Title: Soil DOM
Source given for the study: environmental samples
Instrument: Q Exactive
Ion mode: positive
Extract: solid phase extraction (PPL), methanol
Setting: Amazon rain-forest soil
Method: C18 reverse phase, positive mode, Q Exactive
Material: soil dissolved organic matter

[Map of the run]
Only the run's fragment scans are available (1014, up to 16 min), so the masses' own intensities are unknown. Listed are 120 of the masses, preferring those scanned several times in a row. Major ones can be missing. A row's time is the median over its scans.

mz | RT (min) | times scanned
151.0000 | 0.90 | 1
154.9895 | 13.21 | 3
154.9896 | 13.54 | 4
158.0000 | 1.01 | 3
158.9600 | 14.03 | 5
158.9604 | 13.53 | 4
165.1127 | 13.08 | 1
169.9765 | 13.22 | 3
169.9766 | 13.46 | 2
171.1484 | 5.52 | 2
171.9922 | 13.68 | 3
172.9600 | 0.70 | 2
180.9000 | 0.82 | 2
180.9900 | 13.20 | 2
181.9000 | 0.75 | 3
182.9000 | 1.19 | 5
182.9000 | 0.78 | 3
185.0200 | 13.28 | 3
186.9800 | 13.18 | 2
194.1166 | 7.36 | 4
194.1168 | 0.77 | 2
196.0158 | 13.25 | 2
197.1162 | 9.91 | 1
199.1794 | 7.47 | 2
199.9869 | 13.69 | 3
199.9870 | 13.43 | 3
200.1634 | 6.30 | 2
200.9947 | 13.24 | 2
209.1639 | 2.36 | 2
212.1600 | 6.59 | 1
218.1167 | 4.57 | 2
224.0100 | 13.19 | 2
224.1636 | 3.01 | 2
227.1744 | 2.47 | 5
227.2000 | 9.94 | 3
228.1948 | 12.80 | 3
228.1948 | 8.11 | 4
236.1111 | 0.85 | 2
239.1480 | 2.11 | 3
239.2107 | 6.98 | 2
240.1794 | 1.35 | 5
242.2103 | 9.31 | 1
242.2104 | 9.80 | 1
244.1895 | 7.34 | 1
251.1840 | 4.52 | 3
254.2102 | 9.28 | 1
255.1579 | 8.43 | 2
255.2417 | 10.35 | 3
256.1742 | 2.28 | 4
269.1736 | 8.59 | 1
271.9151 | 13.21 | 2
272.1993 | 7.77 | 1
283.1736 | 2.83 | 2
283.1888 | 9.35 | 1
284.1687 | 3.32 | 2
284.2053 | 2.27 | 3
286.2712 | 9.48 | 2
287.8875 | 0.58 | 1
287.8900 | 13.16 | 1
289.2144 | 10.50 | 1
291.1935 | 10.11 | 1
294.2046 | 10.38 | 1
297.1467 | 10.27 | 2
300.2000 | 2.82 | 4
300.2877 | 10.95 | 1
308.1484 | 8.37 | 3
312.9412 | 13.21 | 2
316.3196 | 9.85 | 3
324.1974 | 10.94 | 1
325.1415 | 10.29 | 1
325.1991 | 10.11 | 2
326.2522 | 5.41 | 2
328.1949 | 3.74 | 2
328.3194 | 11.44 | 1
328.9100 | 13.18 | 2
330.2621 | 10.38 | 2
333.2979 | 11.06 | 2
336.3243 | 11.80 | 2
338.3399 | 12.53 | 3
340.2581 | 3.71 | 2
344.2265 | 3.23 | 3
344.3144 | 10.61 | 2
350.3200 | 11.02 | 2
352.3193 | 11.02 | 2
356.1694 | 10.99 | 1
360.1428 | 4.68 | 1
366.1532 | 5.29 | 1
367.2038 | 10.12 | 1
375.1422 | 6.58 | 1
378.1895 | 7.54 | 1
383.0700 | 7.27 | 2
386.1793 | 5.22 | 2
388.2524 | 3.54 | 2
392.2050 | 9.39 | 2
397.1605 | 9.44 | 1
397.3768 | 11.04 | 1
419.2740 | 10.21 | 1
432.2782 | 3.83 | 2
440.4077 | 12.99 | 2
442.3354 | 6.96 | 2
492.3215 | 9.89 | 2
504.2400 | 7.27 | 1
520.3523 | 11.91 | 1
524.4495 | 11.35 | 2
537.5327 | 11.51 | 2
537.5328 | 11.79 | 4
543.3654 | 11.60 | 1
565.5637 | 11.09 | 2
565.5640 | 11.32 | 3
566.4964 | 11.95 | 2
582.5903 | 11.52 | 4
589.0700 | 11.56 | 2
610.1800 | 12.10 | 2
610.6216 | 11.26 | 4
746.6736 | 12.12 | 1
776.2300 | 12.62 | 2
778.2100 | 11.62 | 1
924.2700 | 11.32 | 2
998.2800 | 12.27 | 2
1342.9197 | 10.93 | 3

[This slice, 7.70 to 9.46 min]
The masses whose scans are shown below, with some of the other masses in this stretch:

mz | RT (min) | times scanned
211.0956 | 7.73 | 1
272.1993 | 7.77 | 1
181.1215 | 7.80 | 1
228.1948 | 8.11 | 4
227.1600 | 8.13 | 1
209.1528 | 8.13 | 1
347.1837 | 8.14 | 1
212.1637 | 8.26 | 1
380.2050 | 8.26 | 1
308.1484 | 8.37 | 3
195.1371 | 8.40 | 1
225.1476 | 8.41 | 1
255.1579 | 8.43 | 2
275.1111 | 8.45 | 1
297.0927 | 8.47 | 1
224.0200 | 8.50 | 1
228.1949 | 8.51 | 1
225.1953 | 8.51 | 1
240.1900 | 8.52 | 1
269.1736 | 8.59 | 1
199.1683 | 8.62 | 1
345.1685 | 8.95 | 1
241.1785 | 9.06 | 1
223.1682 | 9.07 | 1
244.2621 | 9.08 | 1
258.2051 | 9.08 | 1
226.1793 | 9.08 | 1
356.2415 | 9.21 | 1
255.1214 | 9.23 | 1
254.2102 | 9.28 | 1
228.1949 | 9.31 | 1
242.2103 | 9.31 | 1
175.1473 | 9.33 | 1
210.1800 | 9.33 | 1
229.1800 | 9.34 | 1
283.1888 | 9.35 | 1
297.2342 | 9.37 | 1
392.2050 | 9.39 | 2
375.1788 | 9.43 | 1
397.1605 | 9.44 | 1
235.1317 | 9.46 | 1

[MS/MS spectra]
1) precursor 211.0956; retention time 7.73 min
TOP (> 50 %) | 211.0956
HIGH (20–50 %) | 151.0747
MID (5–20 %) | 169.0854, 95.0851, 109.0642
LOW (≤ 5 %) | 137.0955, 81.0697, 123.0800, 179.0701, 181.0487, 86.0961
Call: C11H15O4+; most likely C11H14O4 as [M+H]+. No structure assigned.
Annotated peaks: 81.0697 = C6H9+ (C5H6O4 lost); 95.0851 = C7H11+ (C4H4O4 lost); 109.0642 = C7H9O+ (C4H6O3 lost); 123.0800 = C8H11O+ (C3H4O3 lost); 137.0955 = C9H13O+ (C2H2O3 lost); 151.0747 = C9H11O2+ (C2H4O2 lost); 169.0854 = C9H13O3+ (C2H2O lost); 179.0701 = C10H11O3+ (CH4O lost); 181.0487 = C9H9O4+ (C2H6 lost); 211.0956 = precursor

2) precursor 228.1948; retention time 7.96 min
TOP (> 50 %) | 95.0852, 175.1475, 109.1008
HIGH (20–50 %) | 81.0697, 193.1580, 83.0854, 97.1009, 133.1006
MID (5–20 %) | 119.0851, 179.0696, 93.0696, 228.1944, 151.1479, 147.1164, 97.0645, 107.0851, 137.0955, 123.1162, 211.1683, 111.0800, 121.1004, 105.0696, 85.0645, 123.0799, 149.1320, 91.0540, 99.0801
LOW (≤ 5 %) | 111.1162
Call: The ion is C13H26NO2+. Likely class: Fatty Acyls.
Annotated peaks: 81.0697 = C6H9+ (C7H17NO2 lost); 83.0854 = C6H11+ (C7H15NO2 lost); 85.0645 = C5H9O+ (C8H17NO lost); 91.0540 = C7H7+; 93.0696 = C7H9+; 95.0852 = C7H11+ (C6H15NO2 lost); 97.0645 = C6H9O+ (C7H17NO lost); 97.1009 = C7H13+ (C6H13NO2 lost); 99.0801 = C6H11O+ (C7H15NO lost); 105.0696 = C8H9+; 107.0851 = C8H11+; 109.1008 = C8H13+ (C5H13NO2 lost); 111.0800 = C7H11O+ (C6H15NO lost); 111.1162 = C8H15+ (C5H11NO2 lost); 119.0851 = C9H11+; 121.1004 = C9H13+; 123.0799 = C8H11O+; 123.1162 = C9H15+ (C4H11NO2 lost); 133.1006 = C10H13+; 147.1164 = C11H15+; 149.1320 = C11H17+; 151.1479 = C11H19+ (C2H7NO2 lost); 175.1475 = C13H19+ (2 H2O + NH3 lost); 193.1580 = C13H21O+ (H2O + NH3 lost); 211.1683 = C13H23O2+ (NH3 lost); 228.1944 = precursor

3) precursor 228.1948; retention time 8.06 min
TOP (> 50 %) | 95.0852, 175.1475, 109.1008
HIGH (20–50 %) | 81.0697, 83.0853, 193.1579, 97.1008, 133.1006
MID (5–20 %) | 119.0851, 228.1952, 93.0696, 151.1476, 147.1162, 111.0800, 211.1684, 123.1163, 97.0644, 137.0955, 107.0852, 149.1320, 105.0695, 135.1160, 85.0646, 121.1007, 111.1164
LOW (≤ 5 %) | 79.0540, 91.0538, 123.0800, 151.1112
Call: The ion is C13H26NO2+.
Annotated peaks: 79.0540 = C6H7+; 81.0697 = C6H9+ (C7H17NO2 lost); 83.0853 = C6H11+ (C7H15NO2 lost); 85.0646 = C5H9O+ (C8H17NO lost); 91.0538 = C7H7+; 93.0696 = C7H9+; 95.0852 = C7H11+ (C6H15NO2 lost); 97.0644 = C6H9O+ (C7H17NO lost); 97.1008 = C7H13+ (C6H13NO2 lost); 105.0695 = C8H9+; 107.0852 = C8H11+; 109.1008 = C8H13+ (C5H13NO2 lost); 111.0800 = C7H11O+ (C6H15NO lost); 111.1164 = C8H15+ (C5H11NO2 lost); 119.0851 = C9H11+; 121.1007 = C9H13+; 123.0800 = C8H11O+; 123.1163 = C9H15+ (C4H11NO2 lost); 133.1006 = C10H13+; 135.1160 = C10H15+; 147.1162 = C11H15+; 149.1320 = C11H17+; 151.1112 = C10H15O+; 151.1476 = C11H19+ (C2H7NO2 lost); 175.1475 = C13H19+ (2 H2O + NH3 lost); 193.1579 = C13H21O+ (H2O + NH3 lost); 211.1684 = C13H23O2+ (NH3 lost); 228.1952 = precursor

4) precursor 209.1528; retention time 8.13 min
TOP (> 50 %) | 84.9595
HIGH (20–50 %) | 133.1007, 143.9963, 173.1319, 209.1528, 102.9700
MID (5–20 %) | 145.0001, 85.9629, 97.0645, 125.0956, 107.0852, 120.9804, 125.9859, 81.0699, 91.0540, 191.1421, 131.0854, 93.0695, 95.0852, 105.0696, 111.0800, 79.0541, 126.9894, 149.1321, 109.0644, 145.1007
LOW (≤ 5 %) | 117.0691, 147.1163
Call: Ion formula probably C13H21O2+. This scan alone may not settle the call. Much of the strong signal is not assigned to this ion.

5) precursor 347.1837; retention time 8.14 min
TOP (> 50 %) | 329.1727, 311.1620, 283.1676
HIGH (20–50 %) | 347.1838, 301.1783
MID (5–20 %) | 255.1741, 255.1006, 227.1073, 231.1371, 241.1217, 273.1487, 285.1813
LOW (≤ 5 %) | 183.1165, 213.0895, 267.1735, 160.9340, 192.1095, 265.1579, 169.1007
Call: The ion is C20H27O5+.
Annotated peaks: 169.1007 = C13H13+ (C7H14O5 lost); 183.1165 = C14H15+ (C6H12O5 lost); 213.0895 = C14H13O2+ (C6H14O3 lost); 231.1371 = C15H19O2+ (C5H8O3 lost); 241.1217 = C16H17O2+ (C4H10O3 lost); 255.1741 = C18H23O+ (C2H4O4 lost); 265.1579 = C19H21O+; 267.1735 = C19H23O+ (CH4O4 lost); 283.1676 = C19H23O2+ (CH2O2 + H2O lost); 301.1783 = C19H25O3+ (CH2O2 lost); 311.1620 = C20H23O3+ (2 H2O lost); 329.1727 = C20H25O4+ (H2O lost); 347.1838 = precursor

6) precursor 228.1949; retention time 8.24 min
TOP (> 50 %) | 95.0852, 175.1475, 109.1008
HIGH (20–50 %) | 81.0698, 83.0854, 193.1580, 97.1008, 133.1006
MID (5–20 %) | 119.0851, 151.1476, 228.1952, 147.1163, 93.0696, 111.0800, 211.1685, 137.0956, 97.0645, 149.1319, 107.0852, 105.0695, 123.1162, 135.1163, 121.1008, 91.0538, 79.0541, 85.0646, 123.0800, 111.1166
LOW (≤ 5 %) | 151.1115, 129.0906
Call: The ion is C13H26NO2+. Likely class: Fatty Acyls.
Annotated peaks: 79.0541 = C6H7+; 81.0698 = C6H9+ (C7H17NO2 lost); 83.0854 = C6H11+ (C7H15NO2 lost); 85.0646 = C5H9O+ (C8H17NO lost); 91.0538 = C7H7+; 93.0696 = C7H9+; 95.0852 = C7H11+ (C6H15NO2 lost); 97.0645 = C6H9O+ (C7H17NO lost); 97.1008 = C7H13+ (C6H13NO2 lost); 105.0695 = C8H9+; 107.0852 = C8H11+; 109.1008 = C8H13+ (C5H13NO2 lost); 111.0800 = C7H11O+ (C6H15NO lost); 111.1166 = C8H15+ (C5H11NO2 lost); 119.0851 = C9H11+; 121.1008 = C9H13+; 123.0800 = C8H11O+; 123.1162 = C9H15+ (C4H11NO2 lost); 129.0906 = C7H13O2+ (C6H13N lost); 133.1006 = C10H13+; 135.1163 = C10H15+; 147.1163 = C11H15+; 149.1319 = C11H17+; 151.1115 = C10H15O+; 151.1476 = C11H19+ (C2H7NO2 lost); 175.1475 = C13H19+ (2 H2O + NH3 lost); 193.1580 = C13H21O+ (H2O + NH3 lost); 211.1685 = C13H23O2+ (NH3 lost); 228.1952 = precursor

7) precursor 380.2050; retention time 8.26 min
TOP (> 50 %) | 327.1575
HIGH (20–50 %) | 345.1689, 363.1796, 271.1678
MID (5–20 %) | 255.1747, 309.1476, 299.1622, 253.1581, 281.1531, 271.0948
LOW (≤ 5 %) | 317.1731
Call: C20H30NO6+; most likely C20H26O6 as [M+NH4]+. No structure assigned.
Annotated peaks: 253.1581 = C18H21O+; 271.1678 = C18H23O2+ (C2H7NO4 lost); 281.1531 = C19H21O2+; 299.1622 = C19H23O3+; 309.1476 = C20H21O3+; 317.1731 = C19H25O4+ (CH5NO2 lost); 327.1575 = C20H23O4+ (2 H2O + NH3 lost); 345.1689 = C20H25O5+ (H2O + NH3 lost); 363.1796 = C20H27O6+ (NH3 lost)

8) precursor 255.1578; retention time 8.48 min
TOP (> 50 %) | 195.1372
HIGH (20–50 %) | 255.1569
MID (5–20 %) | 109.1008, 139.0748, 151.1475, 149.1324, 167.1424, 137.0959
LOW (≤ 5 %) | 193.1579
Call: C14H23O4+; most likely C14H22O4 as [M+H]+. No structure assigned.
Annotated peaks: 109.1008 = C8H13+ (C6H10O4 lost); 137.0959 = C9H13O+ (C5H10O3 lost); 139.0748 = C8H11O2+ (C6H12O2 lost); 149.1324 = C11H17+ (C3H6O4 lost); 151.1475 = C11H19+ (C3H4O4 lost); 167.1424 = C11H19O+ (C3H4O3 lost); 193.1579 = C13H21O+ (CH2O3 lost); 195.1372 = C12H19O2+ (C2H4O2 lost); 255.1569 = precursor

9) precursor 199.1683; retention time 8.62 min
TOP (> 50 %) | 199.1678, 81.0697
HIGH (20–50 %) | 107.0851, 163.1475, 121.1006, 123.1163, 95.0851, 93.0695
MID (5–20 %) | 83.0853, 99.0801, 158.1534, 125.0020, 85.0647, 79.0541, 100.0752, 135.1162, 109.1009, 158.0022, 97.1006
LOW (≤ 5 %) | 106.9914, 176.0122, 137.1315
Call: The ion is C12H23O2+.
Annotated peaks: 79.0541 = C6H7+; 81.0697 = C6H9+ (C6H14O2 lost); 83.0853 = C6H11+ (C6H12O2 lost); 85.0647 = C5H9O+ (C7H14O lost); 93.0695 = C7H9+; 95.0851 = C7H11+ (C5H12O2 lost); 97.1006 = C7H13+ (C5H10O2 lost); 99.0801 = C6H11O+ (C6H12O lost); 107.0851 = C8H11+; 109.1009 = C8H13+ (C4H10O2 lost); 121.1006 = C9H13+; 123.1163 = C9H15+ (C3H8O2 lost); 135.1162 = C10H15+; 137.1315 = C10H17+ (C2H6O2 lost); 163.1475 = C12H19+ (2 H2O lost); 199.1678 = precursor

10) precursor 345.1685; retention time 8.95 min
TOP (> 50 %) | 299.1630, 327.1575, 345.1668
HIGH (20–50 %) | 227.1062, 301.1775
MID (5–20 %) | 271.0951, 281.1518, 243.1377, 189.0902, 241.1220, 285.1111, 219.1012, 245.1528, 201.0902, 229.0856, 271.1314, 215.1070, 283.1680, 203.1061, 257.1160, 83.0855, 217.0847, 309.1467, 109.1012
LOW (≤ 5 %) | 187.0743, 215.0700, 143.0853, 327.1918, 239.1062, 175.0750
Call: The ion is C20H25O5+.
Annotated peaks: 83.0855 = C6H11+; 109.1012 = C8H13+; 143.0853 = C11H11+; 175.0750 = C11H11O2+ (C9H14O3 lost); 187.0743 = C12H11O2+ (C8H14O3 lost); 189.0902 = C12H13O2+ (C8H12O3 lost); 201.0902 = C13H13O2+ (C7H12O3 lost); 203.1061 = C13H15O2+ (C7H10O3 lost); 215.0700 = C13H11O3+ (C7H14O2 lost); 217.0847 = C13H13O3+ (C7H12O2 lost); 219.1012 = C13H15O3+ (C7H10O2 lost); 227.1062 = C15H15O2+ (C5H10O3 lost); 229.0856 = C14H13O3+ (C6H12O2 lost); 239.1062 = C16H15O2+ (C4H10O3 lost); 241.1220 = C16H17O2+ (C4H8O3 lost); 243.1377 = C16H19O2+ (C4H6O3 lost); 245.1528 = C16H21O2+ (C4H4O3 lost); 257.1160 = C16H17O3+ (C4H8O2 lost); 271.0951 = C16H15O4+ (C4H10O lost); 271.1314 = C17H19O3+ (C3H6O2 lost); 281.1518 = C19H21O2+ (CH2O2 + H2O lost); 283.1680 = C19H23O2+ (CH2O3 lost); 285.1111 = C17H17O4+ (C3H8O lost); 299.1630 = C19H23O3+ (CH2O2 lost); 301.1775 = C19H25O3+ (CO2 lost); 309.1467 = C20H21O3+ (2 H2O lost); 327.1575 = C20H23O4+ (H2O lost); 345.1668 = precursor

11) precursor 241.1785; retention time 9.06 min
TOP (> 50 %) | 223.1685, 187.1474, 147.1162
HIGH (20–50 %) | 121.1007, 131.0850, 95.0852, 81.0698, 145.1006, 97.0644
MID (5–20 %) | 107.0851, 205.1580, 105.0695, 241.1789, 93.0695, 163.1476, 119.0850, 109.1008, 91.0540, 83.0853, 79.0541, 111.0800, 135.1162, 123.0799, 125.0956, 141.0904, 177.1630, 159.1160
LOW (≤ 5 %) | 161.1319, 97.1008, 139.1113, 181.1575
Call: Tentatively the lipid FA 14:2;O (C14H24O3, [M+H]+).
Annotated peaks: 79.0541 = C6H7+ (C8H18O3 lost); 81.0698 = C6H9+ (C8H16O3 lost); 83.0853 = C6H11+ (C8H14O3 lost); 91.0540 = C7H7+; 93.0695 = C7H9+ (C7H16O3 lost); 95.0852 = C7H11+ (C7H14O3 lost); 97.0644 = C6H9O+ (C8H16O2 lost); 97.1008 = C7H13+ (C7H12O3 lost); 105.0695 = C8H9+; 107.0851 = C8H11+ (C6H14O3 lost); 109.1008 = C8H13+ (C6H12O3 lost); 111.0800 = C7H11O+ (C7H14O2 lost); 119.0850 = C9H11+; 121.1007 = C9H13+ (C5H12O3 lost); 123.0799 = C8H11O+ (C6H14O2 lost); 125.0956 = C8H13O+ (C6H12O2 lost); 131.0850 = C10H11+; 135.1162 = C10H15+ (C4H10O3 lost); 139.1113 = C9H15O+ (C5H10O2 lost); 141.0904 = C8H13O2+ (C6H12O lost); 145.1006 = C11H13+; 147.1162 = C11H15+; 159.1160 = C12H15+; 161.1319 = C12H17+; 163.1476 = C12H19+ (C2H6O3 lost); 177.1630 = C13H21+ (CH2O2 + H2O lost); 181.1575 = C12H21O+ (C2H4O2 lost); 187.1474 = C14H19+ (3 H2O lost); 205.1580 = C14H21O+ (2 H2O lost); 223.1685 = C14H23O2+ (H2O lost); 241.1789 = precursor

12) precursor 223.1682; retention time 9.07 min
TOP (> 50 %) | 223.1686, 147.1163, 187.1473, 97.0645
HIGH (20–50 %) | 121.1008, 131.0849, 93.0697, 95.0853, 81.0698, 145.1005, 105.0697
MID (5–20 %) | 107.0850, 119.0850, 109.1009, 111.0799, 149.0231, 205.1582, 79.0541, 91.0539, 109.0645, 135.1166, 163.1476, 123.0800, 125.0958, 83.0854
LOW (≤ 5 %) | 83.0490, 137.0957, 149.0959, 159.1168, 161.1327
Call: Appears at about the same time as scan 11, and together they fit one molecule, C14H24O3, as [M+H]+ there and [M+H-H2O]+ here. The ion is then C14H23O2+.
Annotated peaks: 79.0541 = C6H7+ (C8H16O2 lost); 81.0698 = C6H9+ (C8H14O2 lost); 83.0490 = C5H7O+ (C9H16O lost); 83.0854 = C6H11+ (C8H12O2 lost); 91.0539 = C7H7+ (C7H16O2 lost); 93.0697 = C7H9+ (C7H14O2 lost); 95.0853 = C7H11+ (C7H12O2 lost); 97.0645 = C6H9O+ (C8H14O lost); 105.0697 = C8H9+ (C6H14O2 lost); 107.0850 = C8H11+ (C6H12O2 lost); 109.0645 = C7H9O+ (C7H14O lost); 109.1009 = C8H13+ (C6H10O2 lost); 111.0799 = C7H11O+ (C7H12O lost); 119.0850 = C9H11+ (C5H12O2 lost); 121.1008 = C9H13+ (C5H10O2 lost); 123.0800 = C8H11O+ (C6H12O lost); 125.0958 = C8H13O+ (C6H10O lost); 135.1166 = C10H15+ (C4H8O2 lost); 137.0957 = C9H13O+ (C5H10O lost); 145.1005 = C11H13+; 147.1163 = C11H15+ (C3H8O2 lost); 149.0959 = C10H13O+ (C4H10O lost); 159.1168 = C12H15+; 161.1327 = C12H17+ (C2H6O2 lost); 163.1476 = C12H19+ (C2H4O2 lost); 187.1473 = C14H19+ (2 H2O lost); 205.1582 = C14H21O+ (H2O lost); 223.1686 = precursor

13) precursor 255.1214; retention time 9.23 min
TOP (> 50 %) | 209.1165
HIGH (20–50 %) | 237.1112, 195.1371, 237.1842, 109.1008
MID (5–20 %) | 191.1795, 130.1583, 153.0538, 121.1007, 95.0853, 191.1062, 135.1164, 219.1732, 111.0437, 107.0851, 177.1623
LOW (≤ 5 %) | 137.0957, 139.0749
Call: The ion is C13H19O5+.
Annotated peaks: 95.0853 = C7H11+ (C6H8O5 lost); 107.0851 = C8H11+ (C5H8O5 lost); 109.1008 = C8H13+ (C5H6O5 lost); 111.0437 = C6H7O2+ (C7H12O3 lost); 121.1007 = C9H13+ (C4H6O5 lost); 135.1164 = C10H15+ (C3H4O5 lost); 137.0957 = C9H13O+ (C4H6O4 lost); 139.0749 = C8H11O2+ (C5H8O3 lost); 153.0538 = C8H9O3+ (C5H10O2 lost); 191.1062 = C12H15O2+ (CH2O2 + H2O lost); 209.1165 = C12H17O3+ (CH2O2 lost); 237.1112 = C13H17O4+ (H2O lost)

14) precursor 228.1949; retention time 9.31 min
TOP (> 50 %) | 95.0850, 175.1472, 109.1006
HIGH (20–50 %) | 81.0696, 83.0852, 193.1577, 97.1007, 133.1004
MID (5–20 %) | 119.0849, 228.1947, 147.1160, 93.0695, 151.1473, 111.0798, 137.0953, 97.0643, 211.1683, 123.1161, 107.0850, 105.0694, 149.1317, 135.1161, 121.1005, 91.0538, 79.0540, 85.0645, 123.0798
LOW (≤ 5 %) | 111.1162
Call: The ion is C13H26NO2+.
Annotated peaks: 79.0540 = C6H7+; 81.0696 = C6H9+ (C7H17NO2 lost); 83.0852 = C6H11+ (C7H15NO2 lost); 85.0645 = C5H9O+ (C8H17NO lost); 91.0538 = C7H7+; 93.0695 = C7H9+; 95.0850 = C7H11+ (C6H15NO2 lost); 97.0643 = C6H9O+ (C7H17NO lost); 97.1007 = C7H13+ (C6H13NO2 lost); 105.0694 = C8H9+; 107.0850 = C8H11+; 109.1006 = C8H13+ (C5H13NO2 lost); 111.0798 = C7H11O+ (C6H15NO lost); 111.1162 = C8H15+ (C5H11NO2 lost); 119.0849 = C9H11+; 121.1005 = C9H13+; 123.0798 = C8H11O+; 123.1161 = C9H15+ (C4H11NO2 lost); 133.1004 = C10H13+; 135.1161 = C10H15+; 147.1160 = C11H15+; 149.1317 = C11H17+; 151.1473 = C11H19+ (C2H7NO2 lost); 175.1472 = C13H19+ (2 H2O + NH3 lost); 193.1577 = C13H21O+ (H2O + NH3 lost); 211.1683 = C13H23O2+ (NH3 lost); 228.1947 = precursor

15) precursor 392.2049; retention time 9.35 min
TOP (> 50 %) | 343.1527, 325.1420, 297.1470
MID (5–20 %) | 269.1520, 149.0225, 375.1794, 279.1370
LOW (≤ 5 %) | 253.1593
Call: C21H30NO6+; most likely C21H26O6 as [M+NH4]+. No structure assigned.
Annotated peaks: 149.0225 = C8H5O3+; 269.1520 = C18H21O2+ (C3H9NO4 lost); 279.1370 = C19H19O2+; 297.1470 = C19H21O3+; 325.1420 = C20H21O4+; 343.1527 = C20H23O5+; 375.1794 = C21H27O6+ (NH3 lost)

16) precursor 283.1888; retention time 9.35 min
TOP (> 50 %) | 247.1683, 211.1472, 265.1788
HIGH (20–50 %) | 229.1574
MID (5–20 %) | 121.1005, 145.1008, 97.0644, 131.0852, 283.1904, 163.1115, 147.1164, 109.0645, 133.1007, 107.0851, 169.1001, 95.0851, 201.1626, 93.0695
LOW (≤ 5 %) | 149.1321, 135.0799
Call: Ion formula probably C16H27O4+. This scan alone may not settle the call.
Annotated peaks: 93.0695 = C7H9+ (C9H18O4 lost); 95.0851 = C7H11+ (C9H16O4 lost); 97.0644 = C6H9O+ (C10H18O3 lost); 107.0851 = C8H11+ (C8H16O4 lost); 109.0645 = C7H9O+ (C9H18O3 lost); 121.1005 = C9H13+ (C7H14O4 lost); 131.0852 = C10H11+; 133.1007 = C10H13+ (C6H14O4 lost); 135.0799 = C9H11O+ (C7H16O3 lost); 145.1008 = C11H13+; 147.1164 = C11H15+ (C5H12O4 lost); 149.1321 = C11H17+ (C5H10O4 lost); 163.1115 = C11H15O+ (C5H12O3 lost); 169.1001 = C13H13+; 201.1626 = C15H21+; 211.1472 = C16H19+; 229.1574 = C16H21O+ (3 H2O lost); 247.1683 = C16H23O2+ (2 H2O lost); 265.1788 = C16H25O3+ (H2O lost); 283.1904 = precursor

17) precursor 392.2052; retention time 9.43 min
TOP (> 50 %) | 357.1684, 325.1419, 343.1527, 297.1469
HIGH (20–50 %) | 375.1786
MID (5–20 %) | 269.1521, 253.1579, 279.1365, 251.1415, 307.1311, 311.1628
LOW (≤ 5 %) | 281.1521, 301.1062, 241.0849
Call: C21H30NO6+; most likely C21H26O6 as [M+NH4]+. No structure assigned.
Annotated peaks: 251.1415 = C18H19O+; 253.1579 = C18H21O+ (C3H9NO5 lost); 269.1521 = C18H21O2+ (C3H9NO4 lost); 279.1365 = C19H19O2+; 281.1521 = C19H21O2+; 297.1469 = C19H21O3+; 307.1311 = C20H19O3+; 311.1628 = C20H23O3+; 325.1419 = C20H21O4+; 343.1527 = C20H23O5+; 357.1684 = C21H25O5+ (H2O + NH3 lost); 375.1786 = C21H27O6+ (NH3 lost)

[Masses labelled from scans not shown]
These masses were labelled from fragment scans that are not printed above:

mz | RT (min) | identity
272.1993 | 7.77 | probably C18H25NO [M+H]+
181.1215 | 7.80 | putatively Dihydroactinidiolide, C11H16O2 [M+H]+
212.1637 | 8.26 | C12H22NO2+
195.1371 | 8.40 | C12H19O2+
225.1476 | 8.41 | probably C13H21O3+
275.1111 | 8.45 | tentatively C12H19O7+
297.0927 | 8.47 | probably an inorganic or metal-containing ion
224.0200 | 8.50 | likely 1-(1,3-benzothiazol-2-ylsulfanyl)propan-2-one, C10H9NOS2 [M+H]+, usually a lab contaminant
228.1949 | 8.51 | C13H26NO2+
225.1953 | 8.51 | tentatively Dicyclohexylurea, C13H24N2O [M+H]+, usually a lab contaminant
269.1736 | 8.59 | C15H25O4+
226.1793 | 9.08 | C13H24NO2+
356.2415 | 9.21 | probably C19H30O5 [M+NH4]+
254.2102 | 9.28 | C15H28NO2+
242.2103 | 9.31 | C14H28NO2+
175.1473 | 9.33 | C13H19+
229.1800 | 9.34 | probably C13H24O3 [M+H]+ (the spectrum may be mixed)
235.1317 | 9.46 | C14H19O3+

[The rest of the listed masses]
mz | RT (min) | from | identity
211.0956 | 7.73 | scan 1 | probably C11H14O4 [M+H]+
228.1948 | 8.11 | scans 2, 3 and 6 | C13H26NO2+
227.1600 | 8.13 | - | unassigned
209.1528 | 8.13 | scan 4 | tentatively C13H21O2+ (the spectrum may be mixed)
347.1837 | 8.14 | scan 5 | C20H27O5+
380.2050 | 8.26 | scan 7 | probably C20H26O6 [M+NH4]+
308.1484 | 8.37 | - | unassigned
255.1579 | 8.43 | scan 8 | probably C14H22O4 [M+H]+
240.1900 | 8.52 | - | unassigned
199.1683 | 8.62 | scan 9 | C12H23O2+
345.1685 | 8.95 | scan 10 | C20H25O5+
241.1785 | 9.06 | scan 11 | tentatively FA 14:2;O, C14H24O3 [M+H]+
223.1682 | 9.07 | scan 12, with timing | probably [M+H-H2O]+ of the molecule that gives 241.1785 (tentatively FA 14:2;O)
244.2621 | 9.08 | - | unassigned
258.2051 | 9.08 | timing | probably [M+NH4]+ of the molecule that gives 241.1785 (tentatively FA 14:2;O)
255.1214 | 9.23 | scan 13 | C13H19O5+
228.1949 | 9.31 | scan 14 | C13H26NO2+
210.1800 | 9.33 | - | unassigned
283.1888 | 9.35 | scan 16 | tentatively C16H27O4+
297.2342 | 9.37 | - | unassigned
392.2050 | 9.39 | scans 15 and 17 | probably C21H26O6 [M+NH4]+
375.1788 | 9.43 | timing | probably [M+H]+ of the molecule that gives 392.2050 (C21H26O6)
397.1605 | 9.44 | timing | probably [M+Na]+ of the molecule that gives 392.2050 (C21H26O6)

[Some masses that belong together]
- At 9.06 min, 3 masses probably come from one molecule, tentatively FA 14:2;O (C14H24O3): 241.1785 [M+H]+, 258.2051 [M+NH4]+ and 223.1682 [M+H-H2O]+.
- At 9.39 min, 3 masses probably come from one molecule, C21H26O6: 392.2050 [M+NH4]+, 375.1788 [M+H]+ and 397.1605 [M+Na]+.